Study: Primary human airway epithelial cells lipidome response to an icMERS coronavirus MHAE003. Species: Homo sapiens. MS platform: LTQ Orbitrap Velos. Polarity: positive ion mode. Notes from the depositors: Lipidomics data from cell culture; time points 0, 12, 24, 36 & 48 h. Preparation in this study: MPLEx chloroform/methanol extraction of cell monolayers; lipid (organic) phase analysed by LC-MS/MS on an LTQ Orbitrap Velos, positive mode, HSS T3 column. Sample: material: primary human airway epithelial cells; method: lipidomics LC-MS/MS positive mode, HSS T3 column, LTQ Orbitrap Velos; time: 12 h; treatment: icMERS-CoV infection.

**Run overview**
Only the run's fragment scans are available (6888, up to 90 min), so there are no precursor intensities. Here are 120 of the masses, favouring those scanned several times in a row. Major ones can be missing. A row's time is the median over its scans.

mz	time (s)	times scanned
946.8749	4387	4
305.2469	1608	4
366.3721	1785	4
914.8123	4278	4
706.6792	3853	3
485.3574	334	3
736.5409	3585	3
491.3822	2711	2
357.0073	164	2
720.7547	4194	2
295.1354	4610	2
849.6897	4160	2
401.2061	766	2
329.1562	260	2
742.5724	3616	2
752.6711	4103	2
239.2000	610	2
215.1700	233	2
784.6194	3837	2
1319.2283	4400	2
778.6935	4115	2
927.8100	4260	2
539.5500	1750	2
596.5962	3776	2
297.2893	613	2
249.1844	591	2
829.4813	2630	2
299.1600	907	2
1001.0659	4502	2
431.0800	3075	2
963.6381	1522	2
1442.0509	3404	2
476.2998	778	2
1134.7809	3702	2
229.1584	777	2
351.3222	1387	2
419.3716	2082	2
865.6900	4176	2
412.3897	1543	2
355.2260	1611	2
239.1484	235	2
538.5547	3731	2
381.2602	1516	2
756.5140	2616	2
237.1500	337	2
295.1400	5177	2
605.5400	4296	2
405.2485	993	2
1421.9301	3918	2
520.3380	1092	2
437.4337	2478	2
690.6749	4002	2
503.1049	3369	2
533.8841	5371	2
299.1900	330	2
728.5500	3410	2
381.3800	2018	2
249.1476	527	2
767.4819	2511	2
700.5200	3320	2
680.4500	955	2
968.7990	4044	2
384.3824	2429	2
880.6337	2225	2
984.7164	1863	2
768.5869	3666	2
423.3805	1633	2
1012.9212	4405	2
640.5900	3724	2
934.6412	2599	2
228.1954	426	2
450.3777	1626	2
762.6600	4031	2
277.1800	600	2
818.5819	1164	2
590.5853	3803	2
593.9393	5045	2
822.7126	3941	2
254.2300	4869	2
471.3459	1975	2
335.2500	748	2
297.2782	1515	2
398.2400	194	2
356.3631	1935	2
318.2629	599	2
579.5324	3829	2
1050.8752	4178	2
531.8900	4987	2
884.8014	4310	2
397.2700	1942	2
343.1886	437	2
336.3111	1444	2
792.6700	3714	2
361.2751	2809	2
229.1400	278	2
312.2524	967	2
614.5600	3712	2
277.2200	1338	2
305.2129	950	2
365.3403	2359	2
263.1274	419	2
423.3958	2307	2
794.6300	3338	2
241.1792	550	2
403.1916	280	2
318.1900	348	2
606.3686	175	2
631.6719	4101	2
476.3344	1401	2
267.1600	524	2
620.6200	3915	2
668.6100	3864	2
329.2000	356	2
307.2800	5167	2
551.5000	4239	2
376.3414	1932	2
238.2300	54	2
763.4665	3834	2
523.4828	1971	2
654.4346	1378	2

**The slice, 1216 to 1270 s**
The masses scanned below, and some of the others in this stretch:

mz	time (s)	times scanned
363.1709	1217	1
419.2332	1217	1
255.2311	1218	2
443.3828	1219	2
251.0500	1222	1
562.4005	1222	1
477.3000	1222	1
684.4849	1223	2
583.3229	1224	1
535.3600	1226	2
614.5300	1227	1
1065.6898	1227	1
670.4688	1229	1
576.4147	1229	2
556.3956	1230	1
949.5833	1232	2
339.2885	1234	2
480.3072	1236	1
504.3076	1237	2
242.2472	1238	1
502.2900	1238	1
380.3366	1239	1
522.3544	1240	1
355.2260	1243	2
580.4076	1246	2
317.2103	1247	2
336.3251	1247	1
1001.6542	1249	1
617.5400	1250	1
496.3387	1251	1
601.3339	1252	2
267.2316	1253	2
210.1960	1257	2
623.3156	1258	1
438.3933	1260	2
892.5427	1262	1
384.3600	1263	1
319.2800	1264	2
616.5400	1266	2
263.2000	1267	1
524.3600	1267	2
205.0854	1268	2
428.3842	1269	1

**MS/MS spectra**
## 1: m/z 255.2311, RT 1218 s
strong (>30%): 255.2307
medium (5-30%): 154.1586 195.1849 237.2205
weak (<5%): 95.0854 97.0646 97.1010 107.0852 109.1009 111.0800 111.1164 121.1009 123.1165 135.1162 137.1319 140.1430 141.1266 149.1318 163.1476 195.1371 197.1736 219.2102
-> C16H31O2+; most likely C16H30O2 as [M+H]+. No structure assigned.
Peak assignments:
95.0854 = C7H11+
97.0646 = C6H9O+
97.1010 = C7H13+
107.0852 = C8H11+
109.1009 = C8H13+
111.0800 = C7H11O+
111.1164 = C8H15+
121.1009 = C9H13+
123.1165 = C9H15+
135.1162 = C10H15+
137.1319 = C10H17+
141.1266 = C9H17O+
219.2102 = C16H27+ (2 H2O lost)
237.2205 = C16H29O+ (H2O lost)
255.2307 = C16H31O2+ precursor

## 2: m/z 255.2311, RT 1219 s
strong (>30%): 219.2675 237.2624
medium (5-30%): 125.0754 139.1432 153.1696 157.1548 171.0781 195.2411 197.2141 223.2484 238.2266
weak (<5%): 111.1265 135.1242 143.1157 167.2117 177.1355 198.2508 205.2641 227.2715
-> Ion formula probably C16H31O2+. A better scan would help confirm this. Some main peaks are unassigned, so the spectrum may be mixed.

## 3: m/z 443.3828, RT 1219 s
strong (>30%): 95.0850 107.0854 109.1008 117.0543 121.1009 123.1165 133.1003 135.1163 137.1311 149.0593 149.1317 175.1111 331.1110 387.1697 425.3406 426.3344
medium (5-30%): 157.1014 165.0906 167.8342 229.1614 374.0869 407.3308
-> Low-mass fragments fit 157.1014 C12H13+, 149.1317 C11H17+, 135.1163 C10H15+, 133.1003 C10H13+, 123.1165 C9H15+, 121.1009 C9H13+, 117.0543 C5H9O3+, 109.1008 C8H13+, 107.0854 C8H11+, 95.0850 C7H11+.

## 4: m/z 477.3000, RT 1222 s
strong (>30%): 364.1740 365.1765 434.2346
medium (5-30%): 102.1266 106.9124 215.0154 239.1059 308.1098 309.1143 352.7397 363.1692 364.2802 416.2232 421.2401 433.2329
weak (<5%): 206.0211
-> Precursor loses C4H8 to 421.2401. Low-mass fragments fit 102.1266 C6H16N+.

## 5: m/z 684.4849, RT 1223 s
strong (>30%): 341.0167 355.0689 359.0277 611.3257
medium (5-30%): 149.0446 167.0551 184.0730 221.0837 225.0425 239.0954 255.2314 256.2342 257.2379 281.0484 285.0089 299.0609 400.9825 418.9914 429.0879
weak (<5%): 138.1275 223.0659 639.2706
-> Reads as siloxane background ion.

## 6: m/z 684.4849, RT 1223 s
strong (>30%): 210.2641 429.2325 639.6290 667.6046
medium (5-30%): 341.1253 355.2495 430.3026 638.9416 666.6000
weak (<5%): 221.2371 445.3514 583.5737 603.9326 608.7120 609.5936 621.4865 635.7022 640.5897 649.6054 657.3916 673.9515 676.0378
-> Reads as siloxane background ion. A better scan would help confirm this.

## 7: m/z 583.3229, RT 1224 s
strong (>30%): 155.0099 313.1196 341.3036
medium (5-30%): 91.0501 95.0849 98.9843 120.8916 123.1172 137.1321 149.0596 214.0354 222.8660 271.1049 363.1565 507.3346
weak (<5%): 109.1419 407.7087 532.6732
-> Tentatively the lipid LPI 18:0 (C27H53O12P, [M+H-H2O]+).
Peak assignments:
95.0849 = C7H11+
98.9843 = H4O4P+
123.1172 = C9H15+
137.1321 = C10H17+
149.0596 = C9H9O2+
155.0099 = C3H8O5P+
341.3036 = C21H41O3+
363.1565 = C16H28O7P+

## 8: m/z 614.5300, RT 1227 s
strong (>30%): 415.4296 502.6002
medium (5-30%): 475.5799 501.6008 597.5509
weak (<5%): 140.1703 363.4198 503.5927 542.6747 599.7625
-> Reads as inorganic or metal-containing ion. A better scan would help confirm this.

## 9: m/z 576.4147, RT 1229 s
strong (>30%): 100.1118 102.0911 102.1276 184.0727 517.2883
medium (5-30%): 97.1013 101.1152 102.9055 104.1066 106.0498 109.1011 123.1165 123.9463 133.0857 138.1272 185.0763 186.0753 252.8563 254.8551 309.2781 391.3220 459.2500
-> Low-mass fragments fit 138.1272 C9H16N+, 123.1165 C9H15+, 109.1011 C8H13+, 106.0498 C3H8NO3+, 104.1066 C5H14NO+, 102.1276 C6H16N+, 100.1118 C6H14N+, 97.1013 C7H13+.

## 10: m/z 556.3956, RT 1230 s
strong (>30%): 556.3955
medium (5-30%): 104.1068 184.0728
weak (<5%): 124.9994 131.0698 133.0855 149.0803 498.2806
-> Low-mass fragments fit 104.1068 C5H14NO+. Often a marker: 104.1068 (choline); isomers are possible. Candidate ion formulas, none certain: C27H59NO8P+ 0.31.

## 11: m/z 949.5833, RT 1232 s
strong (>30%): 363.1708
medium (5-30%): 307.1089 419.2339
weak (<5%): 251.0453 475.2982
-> Ion formula probably C56H87O8P2+.
Peak assignments:
307.1089 = C16H20O4P+

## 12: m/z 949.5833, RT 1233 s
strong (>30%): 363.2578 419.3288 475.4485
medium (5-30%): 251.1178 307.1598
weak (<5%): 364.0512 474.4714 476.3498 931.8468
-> Ion formula probably C56H87O8P2+. A better scan would help confirm this.
Chance of each structure for C28H43O4P [2M+H]+:
bis(2,4-ditert-butylphenyl) hydrogen phosphate, CC(C)(C)c1ccc(OP(=O)(O)Oc2ccc(C(C)(C)C)cc2C(C)(C)C)c(C(C)(C)C)c1, p=0.29
bis(2,6-ditert-butylphenyl) hydrogen phosphate, CC(C)(C)c1cccc(C(C)(C)C)c1OP(=O)(O)Oc1c(C(C)(C)C)cccc1C(C)(C)C, p=0.03
none of these, p=0.68
Peak assignments:
475.4485 = C32H59O2+

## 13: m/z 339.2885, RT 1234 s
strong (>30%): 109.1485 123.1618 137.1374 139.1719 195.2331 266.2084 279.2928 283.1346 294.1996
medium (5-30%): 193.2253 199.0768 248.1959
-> Composition C21H39O3+; not identified further. A better scan would help confirm this. Some main peaks are unassigned, so the spectrum may be mixed.

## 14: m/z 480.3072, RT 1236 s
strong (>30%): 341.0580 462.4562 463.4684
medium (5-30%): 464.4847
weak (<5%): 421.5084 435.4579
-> Ion formula probably C23H47NO7P+. A better scan would help confirm this. Some main peaks are unassigned, so the spectrum may be mixed.

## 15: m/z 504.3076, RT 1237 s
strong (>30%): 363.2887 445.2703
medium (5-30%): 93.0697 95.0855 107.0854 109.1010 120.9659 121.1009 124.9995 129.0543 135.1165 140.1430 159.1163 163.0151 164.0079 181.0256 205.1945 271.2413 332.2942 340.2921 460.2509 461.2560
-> Ion formula probably C25H47NO7P+. Class: Glycerophospholipids.
Peak assignments:
93.0697 = C7H9+
95.0855 = C7H11+
107.0854 = C8H11+
109.1010 = C8H13+
121.1009 = C9H13+
124.9995 = C2H6O4P+
129.0543 = C6H9O3+
135.1165 = C10H15+
140.1430 = C9H18N+
159.1163 = C12H15+
163.0151 = C5H8O4P+
181.0256 = C5H10O5P+
205.1945 = C15H25+
271.2413 = C20H31+
332.2942 = C22H38NO+
363.2887 = C23H39O3+
445.2703 = C23H42O6P+ (C2H5NO lost)

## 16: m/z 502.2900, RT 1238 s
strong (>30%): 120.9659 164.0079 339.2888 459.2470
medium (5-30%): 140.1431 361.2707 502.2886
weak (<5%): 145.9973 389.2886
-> C23H46NO7P, [M+Na]+: LPE 18:1 or an isomer (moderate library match).
Peak assignments:
145.9973 = C2H6NNaO3P+
164.0079 = C2H8NNaO4P+
339.2888 = C21H39O3+
361.2707 = C21H38NaO3+
459.2470 = C21H41NaO7P+ (C2H5N lost)
502.2886 = C23H46NNaO7P+ precursor

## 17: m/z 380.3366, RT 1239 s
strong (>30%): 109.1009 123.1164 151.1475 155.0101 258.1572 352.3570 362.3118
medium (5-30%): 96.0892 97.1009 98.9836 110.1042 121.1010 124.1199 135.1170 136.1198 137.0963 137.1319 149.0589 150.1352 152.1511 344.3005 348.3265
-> Low-mass fragments fit 151.1475 C11H19+, 137.1319 C10H17+, 137.0963 C9H13O+, 135.1170 C10H15+, 123.1164 C9H15+, 121.1010 C9H13+, 109.1009 C8H13+, 97.1009 C7H13+.

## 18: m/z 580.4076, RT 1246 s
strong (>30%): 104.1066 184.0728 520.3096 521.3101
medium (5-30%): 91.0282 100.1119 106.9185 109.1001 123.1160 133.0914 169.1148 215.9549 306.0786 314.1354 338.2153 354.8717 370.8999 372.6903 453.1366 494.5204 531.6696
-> Low-mass fragments fit 123.1160 C9H15+, 109.1001 C8H13+, 104.1066 C5H14NO+, 100.1119 C6H14N+, 91.0282 C5H3N2+. Often a marker: 104.1066 (choline); isomers are possible.

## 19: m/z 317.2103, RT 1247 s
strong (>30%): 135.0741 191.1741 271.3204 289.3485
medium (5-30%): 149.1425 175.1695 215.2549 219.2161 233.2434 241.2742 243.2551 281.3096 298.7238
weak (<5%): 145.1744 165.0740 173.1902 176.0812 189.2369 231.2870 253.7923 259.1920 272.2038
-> Composition C20H29O3+; not identified further. A better scan would help confirm this. Some main peaks are unassigned, so the spectrum may be mixed.

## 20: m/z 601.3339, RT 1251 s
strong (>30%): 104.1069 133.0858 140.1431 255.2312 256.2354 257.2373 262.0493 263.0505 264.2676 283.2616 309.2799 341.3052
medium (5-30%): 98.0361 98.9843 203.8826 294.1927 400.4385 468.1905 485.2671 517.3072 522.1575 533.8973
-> Composition C27H54O12P+; not identified further. Another ion of the same compound would help confirm this.

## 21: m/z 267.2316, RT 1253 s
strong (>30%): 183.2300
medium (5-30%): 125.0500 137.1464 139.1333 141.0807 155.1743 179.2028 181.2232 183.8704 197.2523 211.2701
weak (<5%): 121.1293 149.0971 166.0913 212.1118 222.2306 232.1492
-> Composition C17H31O2+; not identified further. A better scan would help confirm this. Some main peaks are unassigned, so the spectrum may be mixed.

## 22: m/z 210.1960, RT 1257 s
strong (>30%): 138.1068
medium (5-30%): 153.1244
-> Composition C12H24N3+; not identified further. A better scan would help confirm this. Some main peaks are unassigned, so the spectrum may be mixed.

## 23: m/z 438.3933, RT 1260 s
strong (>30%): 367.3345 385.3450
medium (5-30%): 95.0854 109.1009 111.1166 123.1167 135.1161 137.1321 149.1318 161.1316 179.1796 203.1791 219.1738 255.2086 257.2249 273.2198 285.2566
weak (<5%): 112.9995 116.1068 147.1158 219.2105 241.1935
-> C27H52NO3+; most likely C27H48O3 as [M+NH4]+. No structure assigned.
Chance of each structure for C27H48O3 [M+NH4]+:
Cholestane-3,5,6-triol, CC(C)CCCC(C)C1CCC2C3CC(O)C4(O)CC(O)CCC4(C)C3CCC12C, p=0.07
5beta-Cholestane-3beta,7alpha,25-triol, CC(CCCC(C)(C)O)C1CCC2C3C(O)CC4CC(O)CCC4(C)C3CCC12C, p=0.04
5beta-cholestane-3alpha,7alpha,12alpha-triol, CC(C)CCCC(C)C1CCC2C3C(O)CC4CC(O)CCC4(C)C3CC(O)C12C, p=0.04
none of these, p=0.85
Peak assignments:
95.0854 = C7H11+
109.1009 = C8H13+
111.1166 = C8H15+
123.1167 = C9H15+
135.1161 = C10H15+
137.1321 = C10H17+
147.1158 = C11H15+
149.1318 = C11H17+
161.1316 = C12H17+
179.1796 = C13H23+
203.1791 = C15H23+
219.1738 = C15H23O+
219.2105 = C16H27+
367.3345 = C27H43+
385.3450 = C27H45O+ (2 H2O + NH3 lost)

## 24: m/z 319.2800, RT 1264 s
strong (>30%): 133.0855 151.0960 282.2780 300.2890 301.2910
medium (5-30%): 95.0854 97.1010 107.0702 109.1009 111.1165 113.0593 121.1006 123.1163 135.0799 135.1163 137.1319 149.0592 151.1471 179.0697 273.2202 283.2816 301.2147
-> Low-mass fragments fit 111.1165 C8H15+, 109.1009 C8H13+, 107.0702 C4H11O3+, 97.1010 C7H13+, 95.0854 C7H11+.

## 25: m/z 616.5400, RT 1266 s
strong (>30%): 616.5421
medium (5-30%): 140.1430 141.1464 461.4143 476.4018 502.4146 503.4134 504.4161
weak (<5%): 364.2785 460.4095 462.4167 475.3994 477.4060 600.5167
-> Reads as inorganic or metal-containing ion. A better scan would help confirm this.

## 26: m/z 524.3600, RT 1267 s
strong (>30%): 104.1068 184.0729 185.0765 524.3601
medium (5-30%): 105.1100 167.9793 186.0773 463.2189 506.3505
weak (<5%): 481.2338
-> Ion formula probably C26H53NO7P+. The selected precursor is its M+2 isotope peak.

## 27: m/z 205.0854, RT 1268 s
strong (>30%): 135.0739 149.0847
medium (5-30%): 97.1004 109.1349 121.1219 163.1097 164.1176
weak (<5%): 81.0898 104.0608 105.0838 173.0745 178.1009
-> Composition C12H13O3+; not identified further. A better scan would help confirm this. Some main peaks are unassigned, so the spectrum may be mixed.

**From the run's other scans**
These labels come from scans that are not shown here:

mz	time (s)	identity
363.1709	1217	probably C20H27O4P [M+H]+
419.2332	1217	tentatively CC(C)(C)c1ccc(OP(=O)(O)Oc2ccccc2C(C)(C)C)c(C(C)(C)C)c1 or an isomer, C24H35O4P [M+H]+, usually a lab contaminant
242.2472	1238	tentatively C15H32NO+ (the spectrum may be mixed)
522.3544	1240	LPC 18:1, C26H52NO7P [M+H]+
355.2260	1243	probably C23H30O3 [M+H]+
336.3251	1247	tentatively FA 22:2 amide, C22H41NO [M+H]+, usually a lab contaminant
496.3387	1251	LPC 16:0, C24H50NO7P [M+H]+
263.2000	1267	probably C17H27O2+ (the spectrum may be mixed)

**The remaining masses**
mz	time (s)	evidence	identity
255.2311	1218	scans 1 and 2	probably C16H30O2 [M+H]+
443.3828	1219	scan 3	not assigned
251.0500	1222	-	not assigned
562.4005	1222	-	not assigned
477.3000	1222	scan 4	not assigned
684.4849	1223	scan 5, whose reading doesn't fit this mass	not assigned
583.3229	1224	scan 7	tentatively LPI 18:0, C27H53O12P [M+H-H2O]+
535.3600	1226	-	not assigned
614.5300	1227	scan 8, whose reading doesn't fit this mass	not assigned
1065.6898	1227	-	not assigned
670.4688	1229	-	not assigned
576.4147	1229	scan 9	not assigned
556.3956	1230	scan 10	not assigned
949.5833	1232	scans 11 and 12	tentatively C56H87O8P2+
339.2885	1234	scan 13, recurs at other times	probably C21H39O3+ (the spectrum may be mixed) (perhaps background, or a peak's tail)
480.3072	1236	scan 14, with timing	probably [M+H]+ of the molecule that gives 502.2900 (tentatively LPE 18:1 or an isomer)
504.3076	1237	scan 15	tentatively C25H47NO7P+
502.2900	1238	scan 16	tentatively LPE 18:1 or an isomer, C23H46NO7P [M+Na]+
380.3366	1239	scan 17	not assigned
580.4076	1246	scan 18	not assigned
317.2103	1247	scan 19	probably C20H29O3+ (the spectrum may be mixed)
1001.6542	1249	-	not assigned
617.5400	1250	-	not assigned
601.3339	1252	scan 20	probably C27H54O12P+
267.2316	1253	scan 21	probably C17H31O2+ (the spectrum may be mixed)
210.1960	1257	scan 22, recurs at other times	probably C12H24N3+ (the spectrum may be mixed) (perhaps background, or a peak's tail)
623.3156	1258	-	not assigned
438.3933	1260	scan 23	probably C27H48O3 [M+NH4]+
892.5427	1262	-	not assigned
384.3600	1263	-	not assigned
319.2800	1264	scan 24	not assigned
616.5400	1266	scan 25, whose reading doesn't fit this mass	not assigned
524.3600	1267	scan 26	perhaps an isotope peak of C26H53NO7P+
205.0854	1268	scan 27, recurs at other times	probably C12H13O3+ (the spectrum may be mixed) (perhaps background, or a peak's tail)
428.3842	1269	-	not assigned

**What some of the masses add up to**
- At 1238 s, 2 masses probably come from one molecule, tentatively LPE 18:1 or an isomer (C23H46NO7P): 502.2900 [M+Na]+ and 480.3072 [M+H]+.